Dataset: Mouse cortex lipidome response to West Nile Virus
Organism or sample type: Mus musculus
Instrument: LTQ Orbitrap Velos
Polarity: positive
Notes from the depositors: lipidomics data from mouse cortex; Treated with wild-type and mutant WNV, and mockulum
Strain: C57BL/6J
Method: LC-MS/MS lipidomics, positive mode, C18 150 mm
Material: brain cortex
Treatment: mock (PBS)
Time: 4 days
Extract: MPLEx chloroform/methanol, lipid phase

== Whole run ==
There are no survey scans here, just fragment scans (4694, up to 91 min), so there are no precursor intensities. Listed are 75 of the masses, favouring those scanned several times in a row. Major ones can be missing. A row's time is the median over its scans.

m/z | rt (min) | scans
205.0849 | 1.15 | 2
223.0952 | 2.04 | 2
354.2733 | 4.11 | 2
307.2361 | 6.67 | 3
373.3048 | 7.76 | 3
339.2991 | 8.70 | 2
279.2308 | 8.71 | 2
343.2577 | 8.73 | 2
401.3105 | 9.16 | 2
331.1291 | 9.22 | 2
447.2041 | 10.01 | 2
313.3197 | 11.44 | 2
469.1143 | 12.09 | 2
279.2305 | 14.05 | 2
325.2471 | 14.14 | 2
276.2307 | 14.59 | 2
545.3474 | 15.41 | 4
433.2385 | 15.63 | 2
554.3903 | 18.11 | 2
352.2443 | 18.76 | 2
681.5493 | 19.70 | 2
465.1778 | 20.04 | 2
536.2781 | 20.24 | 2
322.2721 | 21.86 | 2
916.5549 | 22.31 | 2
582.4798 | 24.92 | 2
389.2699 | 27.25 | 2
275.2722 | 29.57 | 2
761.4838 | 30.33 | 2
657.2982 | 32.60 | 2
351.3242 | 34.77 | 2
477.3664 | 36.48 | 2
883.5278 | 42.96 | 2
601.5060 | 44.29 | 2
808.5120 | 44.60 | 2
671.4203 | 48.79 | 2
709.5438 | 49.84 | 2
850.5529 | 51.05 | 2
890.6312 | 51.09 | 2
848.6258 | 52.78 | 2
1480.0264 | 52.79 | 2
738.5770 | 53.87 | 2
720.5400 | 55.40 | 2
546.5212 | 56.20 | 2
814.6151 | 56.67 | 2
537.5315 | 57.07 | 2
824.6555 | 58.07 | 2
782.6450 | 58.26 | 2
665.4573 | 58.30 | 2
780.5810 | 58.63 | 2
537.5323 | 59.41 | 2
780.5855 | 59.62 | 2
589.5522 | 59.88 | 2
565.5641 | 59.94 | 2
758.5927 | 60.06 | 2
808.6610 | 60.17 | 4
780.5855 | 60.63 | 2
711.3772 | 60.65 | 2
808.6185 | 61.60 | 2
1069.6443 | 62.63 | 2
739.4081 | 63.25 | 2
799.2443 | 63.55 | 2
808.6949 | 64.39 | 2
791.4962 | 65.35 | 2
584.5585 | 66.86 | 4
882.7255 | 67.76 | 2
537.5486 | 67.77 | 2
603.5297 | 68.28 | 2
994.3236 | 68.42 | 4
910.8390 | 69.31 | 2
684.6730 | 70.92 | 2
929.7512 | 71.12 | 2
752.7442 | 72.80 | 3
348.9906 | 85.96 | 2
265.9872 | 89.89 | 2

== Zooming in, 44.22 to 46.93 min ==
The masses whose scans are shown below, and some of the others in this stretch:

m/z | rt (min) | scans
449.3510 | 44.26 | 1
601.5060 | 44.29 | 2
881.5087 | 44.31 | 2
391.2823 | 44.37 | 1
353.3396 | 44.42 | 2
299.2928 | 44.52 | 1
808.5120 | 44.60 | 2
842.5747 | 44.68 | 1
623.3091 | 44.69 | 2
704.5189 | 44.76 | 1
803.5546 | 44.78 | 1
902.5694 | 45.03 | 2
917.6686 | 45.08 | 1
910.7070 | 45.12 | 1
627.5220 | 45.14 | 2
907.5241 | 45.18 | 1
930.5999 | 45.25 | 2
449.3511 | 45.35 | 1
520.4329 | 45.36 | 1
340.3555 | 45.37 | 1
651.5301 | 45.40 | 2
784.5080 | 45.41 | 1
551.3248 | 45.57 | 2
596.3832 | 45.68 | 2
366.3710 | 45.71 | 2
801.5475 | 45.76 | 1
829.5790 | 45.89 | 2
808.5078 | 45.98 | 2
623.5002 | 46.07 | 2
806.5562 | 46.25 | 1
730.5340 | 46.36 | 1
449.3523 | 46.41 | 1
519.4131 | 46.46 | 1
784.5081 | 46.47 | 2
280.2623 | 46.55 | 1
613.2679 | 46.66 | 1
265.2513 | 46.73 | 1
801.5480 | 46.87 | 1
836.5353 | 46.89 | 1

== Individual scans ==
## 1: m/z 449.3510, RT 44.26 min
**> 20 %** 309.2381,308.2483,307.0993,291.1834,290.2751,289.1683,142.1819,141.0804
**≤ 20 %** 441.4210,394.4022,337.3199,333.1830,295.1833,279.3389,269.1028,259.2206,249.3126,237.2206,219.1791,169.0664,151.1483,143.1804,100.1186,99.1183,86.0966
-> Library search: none. No confident formula. Low-mass fragments fit 151.1483 C11H19+, 86.0966 C5H12N+. Commonly read as 86.0966 (leucine or isoleucine immonium), though other structures fit.

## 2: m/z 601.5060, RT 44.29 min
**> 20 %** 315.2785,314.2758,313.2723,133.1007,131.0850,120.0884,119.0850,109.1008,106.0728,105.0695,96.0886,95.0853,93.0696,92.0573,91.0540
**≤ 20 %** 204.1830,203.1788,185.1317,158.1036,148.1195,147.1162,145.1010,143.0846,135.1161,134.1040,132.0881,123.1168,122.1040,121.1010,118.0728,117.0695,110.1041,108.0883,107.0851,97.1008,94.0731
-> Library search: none. No confident formula. Low-mass fragments fit 147.1162 C11H15+, 145.1010 C11H13+, 143.0846 C11H11+, 135.1161 C10H15+, 133.1007 C10H13+, 131.0850 C10H11+, 123.1168 C9H15+, 121.1010 C9H13+, 119.0850 C9H11+, 117.0695 C9H9+, 109.1008 C8H13+, 107.0851 C8H11+, 105.0695 C8H9+, 97.1008 C7H13+, 95.0853 C7H11+, 93.0696 C7H9+, 91.0540 C7H7+. Commonly read as 91.0540 (benzyl or tropylium), though other structures fit.

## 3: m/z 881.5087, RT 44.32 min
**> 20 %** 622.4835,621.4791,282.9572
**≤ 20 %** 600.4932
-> Likely the lipid PI 36:4 (C45H79O13P, [M+Na]+).

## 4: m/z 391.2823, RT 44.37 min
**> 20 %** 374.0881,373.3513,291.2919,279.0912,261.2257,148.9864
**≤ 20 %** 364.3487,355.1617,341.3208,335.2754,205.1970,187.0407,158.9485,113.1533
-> Best ion formula, uncertain: C24H39O4+. A better scan would help confirm this. Much of the strong signal is not assigned to this ion.

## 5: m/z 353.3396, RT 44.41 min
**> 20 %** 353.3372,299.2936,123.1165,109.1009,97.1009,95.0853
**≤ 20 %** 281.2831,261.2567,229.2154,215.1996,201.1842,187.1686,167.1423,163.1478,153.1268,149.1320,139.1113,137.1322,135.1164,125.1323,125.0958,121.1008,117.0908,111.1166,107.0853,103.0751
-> Best ion formula, uncertain: C23H45O2+.
Fragment ions:
  353.3372 = precursor
  299.2936 = C19H39O2+ loss of C4H6
  281.2831 = C19H37O+ loss of C4H8O
  229.2154 = C14H29O2+ loss of C9H16
  215.1996 = C13H27O2+ loss of C10H18
  201.1842 = C12H25O2+ loss of C11H20
  187.1686 = C11H23O2+ loss of C12H22
  167.1423 = C11H19O+ loss of C12H26O
  163.1478 = C12H19+
  153.1268 = C10H17O+
  149.1320 = C11H17+
  139.1113 = C9H15O+
  137.1322 = C10H17+
  135.1164 = C10H15+
  125.1323 = C9H17+
  125.0958 = C8H13O+
  123.1165 = C9H15+
  121.1008 = C9H13+
  117.0908 = C6H13O2+
  111.1166 = C8H15+
  109.1009 = C8H13+
  107.0853 = C8H11+
  103.0751 = C5H11O2+
  97.1009 = C7H13+
  95.0853 = C7H11+

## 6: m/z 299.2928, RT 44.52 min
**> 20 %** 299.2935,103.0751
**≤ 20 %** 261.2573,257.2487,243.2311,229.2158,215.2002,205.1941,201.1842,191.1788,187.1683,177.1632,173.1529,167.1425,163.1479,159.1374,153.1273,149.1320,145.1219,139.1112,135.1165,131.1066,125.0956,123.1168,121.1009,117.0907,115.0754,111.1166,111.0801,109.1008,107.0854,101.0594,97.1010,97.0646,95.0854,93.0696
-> C19H39O2+; most likely C19H38O2 as [M+H]+. No structure assigned.
Fragment ions:
  299.2935 = precursor
  243.2311 = C15H31O2+ loss of C4H8
  229.2158 = C14H29O2+ loss of C5H10
  215.2002 = C13H27O2+ loss of C6H12
  201.1842 = C12H25O2+ loss of C7H14
  187.1683 = C11H23O2+ loss of C8H16
  173.1529 = C10H21O2+ loss of C9H18
  163.1479 = C12H19+
  159.1374 = C9H19O2+ loss of C10H20
  153.1273 = C10H17O+
  149.1320 = C11H17+
  145.1219 = C8H17O2+ loss of C11H22
  139.1112 = C9H15O+
  135.1165 = C10H15+
  131.1066 = C7H15O2+ loss of C12H24
  125.0956 = C8H13O+
  123.1168 = C9H15+
  121.1009 = C9H13+
  117.0907 = C6H13O2+ loss of C13H26
  115.0754 = C6H11O2+ loss of C13H28
  111.1166 = C8H15+ loss of C11H24O2
  111.0801 = C7H11O+
  109.1008 = C8H13+
  107.0854 = C8H11+
  103.0751 = C5H11O2+ loss of C14H28
  101.0594 = C5H9O2+ loss of C14H30
  97.1010 = C7H13+
  97.0646 = C6H9O+
  95.0854 = C7H11+
  93.0696 = C7H9+
Candidates for C19H38O2 [M+H]+, with the chance of each:
  Methyl stearate, CCCCCCCCCCCCCCCCCC(=O)OC 0.47
  FA 19:0, CCCCCCCCCCCCCCCCCCC(=O)O 0.03
  something else 0.50

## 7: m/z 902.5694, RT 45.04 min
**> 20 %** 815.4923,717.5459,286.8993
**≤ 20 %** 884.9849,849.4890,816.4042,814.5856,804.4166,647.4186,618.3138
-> The ion is C47H85NO13P+. Another ion of the same compound would help confirm this.
Fragment ions:
  815.4923 = C42H74NO12P+•
  717.5459 = C40H77O10+ loss of C7H8NO3P

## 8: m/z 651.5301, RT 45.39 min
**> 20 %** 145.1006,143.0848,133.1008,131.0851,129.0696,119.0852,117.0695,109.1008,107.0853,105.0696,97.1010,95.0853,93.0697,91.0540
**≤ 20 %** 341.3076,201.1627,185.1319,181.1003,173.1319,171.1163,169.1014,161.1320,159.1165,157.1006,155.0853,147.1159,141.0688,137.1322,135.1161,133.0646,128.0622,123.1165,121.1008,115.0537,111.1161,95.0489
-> C43H71O4+; most likely C43H72O5 as [M+H-H2O]+. No structure assigned. Class: Glycerolipids.
Fragment ions:
  201.1627 = C15H21+
  185.1319 = C14H17+
  181.1003 = C14H13+
  173.1319 = C13H17+
  171.1163 = C13H15+
  169.1014 = C13H13+
  161.1320 = C12H17+
  159.1165 = C12H15+
  157.1006 = C12H13+
  155.0853 = C12H11+
  147.1159 = C11H15+
  145.1006 = C11H13+
  143.0848 = C11H11+
  141.0688 = C11H9+
  137.1322 = C10H17+
  135.1161 = C10H15+
  133.1008 = C10H13+
  133.0646 = C9H9O+
  131.0851 = C10H11+
  129.0696 = C10H9+
  123.1165 = C9H15+
  121.1008 = C9H13+
  119.0852 = C9H11+
  117.0695 = C9H9+
  115.0537 = C9H7+
  111.1161 = C8H15+
  109.1008 = C8H13+
  107.0853 = C8H11+
  105.0696 = C8H9+
  97.1010 = C7H13+
  95.0853 = C7H11+
  95.0489 = C6H7O+
  93.0697 = C7H9+
  91.0540 = C7H7+

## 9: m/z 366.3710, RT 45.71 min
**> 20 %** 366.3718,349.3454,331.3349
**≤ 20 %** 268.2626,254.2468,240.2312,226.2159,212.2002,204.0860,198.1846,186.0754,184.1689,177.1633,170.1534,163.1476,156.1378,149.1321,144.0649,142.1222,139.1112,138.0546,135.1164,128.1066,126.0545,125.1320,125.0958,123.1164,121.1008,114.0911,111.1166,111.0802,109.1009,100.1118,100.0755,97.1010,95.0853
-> C24H48NO+; most likely C24H47NO as [M+H]+. No structure assigned.
Fragment ions:
  366.3718 = precursor
  349.3454 = C24H45O+ loss of NH3
  331.3349 = C24H43+ loss of H2O + NH3
  268.2626 = C17H34NO+ loss of C7H14
  254.2468 = C16H32NO+ loss of C8H16
  240.2312 = C15H30NO+ loss of C9H18
  226.2159 = C14H28NO+ loss of C10H20
  212.2002 = C13H26NO+ loss of C11H22
  198.1846 = C12H24NO+ loss of C12H24
  184.1689 = C11H22NO+ loss of C13H26
  177.1633 = C13H21+
  170.1534 = C10H20NO+ loss of C14H28
  163.1476 = C12H19+
  156.1378 = C9H18NO+
  149.1321 = C11H17+
  142.1222 = C8H16NO+
  139.1112 = C9H15O+
  135.1164 = C10H15+
  128.1066 = C7H14NO+
  125.1320 = C9H17+
  125.0958 = C8H13O+
  123.1164 = C9H15+
  121.1008 = C9H13+
  114.0911 = C6H12NO+
  111.1166 = C8H15+
  111.0802 = C7H11O+
  109.1009 = C8H13+
  100.1118 = C6H14N+
  100.0755 = C5H10NO+
  97.1010 = C7H13+
  95.0853 = C7H11+

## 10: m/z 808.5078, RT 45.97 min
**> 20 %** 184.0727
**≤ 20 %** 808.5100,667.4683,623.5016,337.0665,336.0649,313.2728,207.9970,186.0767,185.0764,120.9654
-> C44H75NO10P+; most likely C44H74NO10P as [M+H]+. No structure assigned.
Fragment ions:
  808.5100 = precursor
  667.4683 = C38H68O7P+ loss of C6H7NO3
  313.2728 = C19H37O3+
  184.0727 = C5H15NO4P+

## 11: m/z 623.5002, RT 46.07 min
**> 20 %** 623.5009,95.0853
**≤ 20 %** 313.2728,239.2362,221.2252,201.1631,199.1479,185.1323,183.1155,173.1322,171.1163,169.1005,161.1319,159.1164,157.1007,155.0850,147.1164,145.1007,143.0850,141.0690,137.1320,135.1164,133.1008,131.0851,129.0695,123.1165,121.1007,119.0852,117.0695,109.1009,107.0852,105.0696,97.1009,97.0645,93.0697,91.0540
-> C41H67O4+; most likely C41H68O5 as [M+H-H2O]+. No structure assigned. Class: Glycerolipids.
Fragment ions:
  623.5009 = precursor
  313.2728 = C19H37O3+
  239.2362 = C16H31O+
  221.2252 = C16H29+
  201.1631 = C15H21+
  199.1479 = C15H19+
  185.1323 = C14H17+
  183.1155 = C14H15+
  173.1322 = C13H17+
  171.1163 = C13H15+
  169.1005 = C13H13+
  161.1319 = C12H17+
  159.1164 = C12H15+
  157.1007 = C12H13+
  155.0850 = C12H11+
  147.1164 = C11H15+
  145.1007 = C11H13+
  143.0850 = C11H11+
  141.0690 = C11H9+
  137.1320 = C10H17+
  135.1164 = C10H15+
  133.1008 = C10H13+
  131.0851 = C10H11+
  129.0695 = C10H9+
  123.1165 = C9H15+
  121.1007 = C9H13+
  119.0852 = C9H11+
  117.0695 = C9H9+
  109.1009 = C8H13+
  107.0852 = C8H11+
  105.0696 = C8H9+
  97.1009 = C7H13+
  97.0645 = C6H9O+
  95.0853 = C7H11+
  93.0697 = C7H9+
  91.0540 = C7H7+

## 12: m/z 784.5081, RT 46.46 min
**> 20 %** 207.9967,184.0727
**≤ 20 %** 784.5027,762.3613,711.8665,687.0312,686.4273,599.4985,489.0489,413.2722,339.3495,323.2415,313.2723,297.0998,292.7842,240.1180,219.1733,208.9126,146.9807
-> C42H75NO10P+; most likely C42H74NO10P as [M+H]+. No structure assigned. Class: Glycerophospholipids.
Fragment ions:
  784.5027 = precursor
  323.2415 = C16H35O6+
  313.2723 = C19H37O3+
  219.1733 = C15H23O+
  184.0727 = C5H15NO4P+

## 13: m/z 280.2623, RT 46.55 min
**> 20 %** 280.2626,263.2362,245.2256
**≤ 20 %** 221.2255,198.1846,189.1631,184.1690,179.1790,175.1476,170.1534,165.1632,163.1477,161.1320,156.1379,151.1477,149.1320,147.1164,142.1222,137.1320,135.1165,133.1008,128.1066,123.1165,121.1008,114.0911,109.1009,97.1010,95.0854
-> The ion is C18H34NO+. Class: Fatty Acyls.
Fragment ions:
  280.2626 = precursor
  263.2362 = C18H31O+ loss of NH3
  245.2256 = C18H29+ loss of H2O + NH3
  221.2255 = C16H29+ loss of C2H5NO
  198.1846 = C12H24NO+ loss of C6H10
  184.1690 = C11H22NO+ loss of C7H12
  179.1790 = C13H23+ loss of C5H11NO
  170.1534 = C10H20NO+ loss of C8H14
  165.1632 = C12H21+ loss of C6H13NO
  163.1477 = C12H19+ loss of C6H15NO
  156.1379 = C9H18NO+ loss of C9H16
  151.1477 = C11H19+ loss of C7H15NO
  149.1320 = C11H17+ loss of C7H17NO
  147.1164 = C11H15+
  142.1222 = C8H16NO+ loss of C10H18
  137.1320 = C10H17+ loss of C8H17NO
  135.1165 = C10H15+ loss of C8H19NO
  133.1008 = C10H13+
  128.1066 = C7H14NO+ loss of C11H20
  123.1165 = C9H15+ loss of C9H19NO
  121.1008 = C9H13+ loss of C9H21NO
  114.0911 = C6H12NO+ loss of C12H22
  109.1009 = C8H13+ loss of C10H21NO
  97.1010 = C7H13+ loss of C11H21NO
  95.0854 = C7H11+ loss of C11H23NO

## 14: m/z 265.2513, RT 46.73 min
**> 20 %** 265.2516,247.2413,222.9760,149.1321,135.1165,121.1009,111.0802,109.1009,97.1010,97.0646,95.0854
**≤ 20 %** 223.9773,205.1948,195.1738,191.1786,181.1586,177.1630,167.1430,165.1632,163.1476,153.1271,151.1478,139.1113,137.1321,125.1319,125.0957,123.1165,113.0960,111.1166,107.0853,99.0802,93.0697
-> The ion is C18H33O+. Class: Fatty Acyls.
Fragment ions:
  265.2516 = precursor
  247.2413 = C18H31+ loss of H2O
  205.1948 = C15H25+ loss of C3H8O
  195.1738 = C13H23O+ loss of C5H10
  191.1786 = C14H23+ loss of C4H10O
  181.1586 = C12H21O+ loss of C6H12
  177.1630 = C13H21+ loss of C5H12O
  167.1430 = C11H19O+ loss of C7H14
  165.1632 = C12H21+ loss of C6H12O
  163.1476 = C12H19+ loss of C6H14O
  153.1271 = C10H17O+ loss of C8H16
  151.1478 = C11H19+ loss of C7H14O
  149.1321 = C11H17+ loss of C7H16O
  139.1113 = C9H15O+ loss of C9H18
  137.1321 = C10H17+ loss of C8H16O
  135.1165 = C10H15+ loss of C8H18O
  125.1319 = C9H17+ loss of C9H16O
  125.0957 = C8H13O+ loss of C10H20
  123.1165 = C9H15+ loss of C9H18O
  121.1009 = C9H13+ loss of C9H20O
  113.0960 = C7H13O+ loss of C11H20
  111.1166 = C8H15+ loss of C10H18O
  111.0802 = C7H11O+ loss of C11H22
  109.1009 = C8H13+ loss of C10H20O
  107.0853 = C8H11+ loss of C10H22O
  99.0802 = C6H11O+ loss of C12H22
  97.1010 = C7H13+ loss of C11H20O
  97.0646 = C6H9O+ loss of C12H24
  95.0854 = C7H11+ loss of C11H22O
  93.0697 = C7H9+ loss of C11H24O

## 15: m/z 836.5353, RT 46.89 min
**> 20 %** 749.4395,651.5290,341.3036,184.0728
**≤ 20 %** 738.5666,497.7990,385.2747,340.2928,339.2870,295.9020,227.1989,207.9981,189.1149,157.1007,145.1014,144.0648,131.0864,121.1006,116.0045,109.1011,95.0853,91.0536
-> phosphatidylserine; PS 40:6; C46H78NO10P; [M+H]+.
Fragment ions:
  749.4395 = C41H66O10P+ loss of C5H13N
  738.5666 = C46H76NO6+ loss of H3PO4
  341.3036 = C21H41O3+
  339.2870 = C21H39O3+
  227.1989 = C14H27O2+
  157.1007 = C12H13+
  145.1014 = C11H13+
  144.0648 = C6H10NO3+
  121.1006 = C9H13+
  109.1011 = C8H13+
  95.0853 = C7H11+
  91.0536 = C7H7+

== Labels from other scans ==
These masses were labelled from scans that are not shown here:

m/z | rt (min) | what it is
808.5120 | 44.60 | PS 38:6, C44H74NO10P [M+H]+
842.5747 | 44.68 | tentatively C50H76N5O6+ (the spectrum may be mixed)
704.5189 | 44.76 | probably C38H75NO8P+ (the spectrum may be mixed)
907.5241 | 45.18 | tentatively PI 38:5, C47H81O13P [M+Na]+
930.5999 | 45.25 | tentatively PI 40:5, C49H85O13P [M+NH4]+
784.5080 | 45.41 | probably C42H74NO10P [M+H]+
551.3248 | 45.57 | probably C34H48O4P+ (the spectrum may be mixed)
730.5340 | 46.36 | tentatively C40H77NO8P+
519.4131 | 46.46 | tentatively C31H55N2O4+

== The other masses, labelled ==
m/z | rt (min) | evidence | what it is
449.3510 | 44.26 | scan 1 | unlabelled
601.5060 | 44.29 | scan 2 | unlabelled
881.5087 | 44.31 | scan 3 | likely PI 36:4, C45H79O13P [M+Na]+
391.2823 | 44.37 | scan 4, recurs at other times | tentatively C24H39O4+ (the spectrum may be mixed) (perhaps background, or a peak's tail)
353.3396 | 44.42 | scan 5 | tentatively C23H45O2+
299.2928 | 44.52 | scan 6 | probably C19H38O2 [M+H]+
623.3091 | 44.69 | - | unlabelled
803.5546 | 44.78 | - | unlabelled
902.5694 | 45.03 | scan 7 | probably C47H85NO13P+
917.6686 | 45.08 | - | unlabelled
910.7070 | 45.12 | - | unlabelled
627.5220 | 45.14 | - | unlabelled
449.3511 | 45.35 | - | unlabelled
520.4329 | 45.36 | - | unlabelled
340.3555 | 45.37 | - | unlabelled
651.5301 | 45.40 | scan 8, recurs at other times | probably C43H72O5 [M+H-H2O]+ (perhaps background, or a peak's tail)
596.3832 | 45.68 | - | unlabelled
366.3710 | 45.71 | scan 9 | probably C24H47NO [M+H]+
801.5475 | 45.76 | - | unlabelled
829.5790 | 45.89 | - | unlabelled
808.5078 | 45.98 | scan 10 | probably C44H74NO10P [M+H]+
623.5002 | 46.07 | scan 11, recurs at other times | probably C41H68O5 [M+H-H2O]+ (perhaps background, or a peak's tail)
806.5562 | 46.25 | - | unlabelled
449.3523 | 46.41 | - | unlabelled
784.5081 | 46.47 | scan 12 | probably C42H74NO10P [M+H]+
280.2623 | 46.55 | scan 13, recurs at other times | C18H34NO+ (perhaps background, or a peak's tail)
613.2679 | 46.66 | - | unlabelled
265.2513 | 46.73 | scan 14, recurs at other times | C18H33O+ (perhaps background, or a peak's tail)
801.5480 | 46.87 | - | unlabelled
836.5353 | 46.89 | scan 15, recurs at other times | PS 40:6, C46H78NO10P [M+H]+ (perhaps background, or a peak's tail)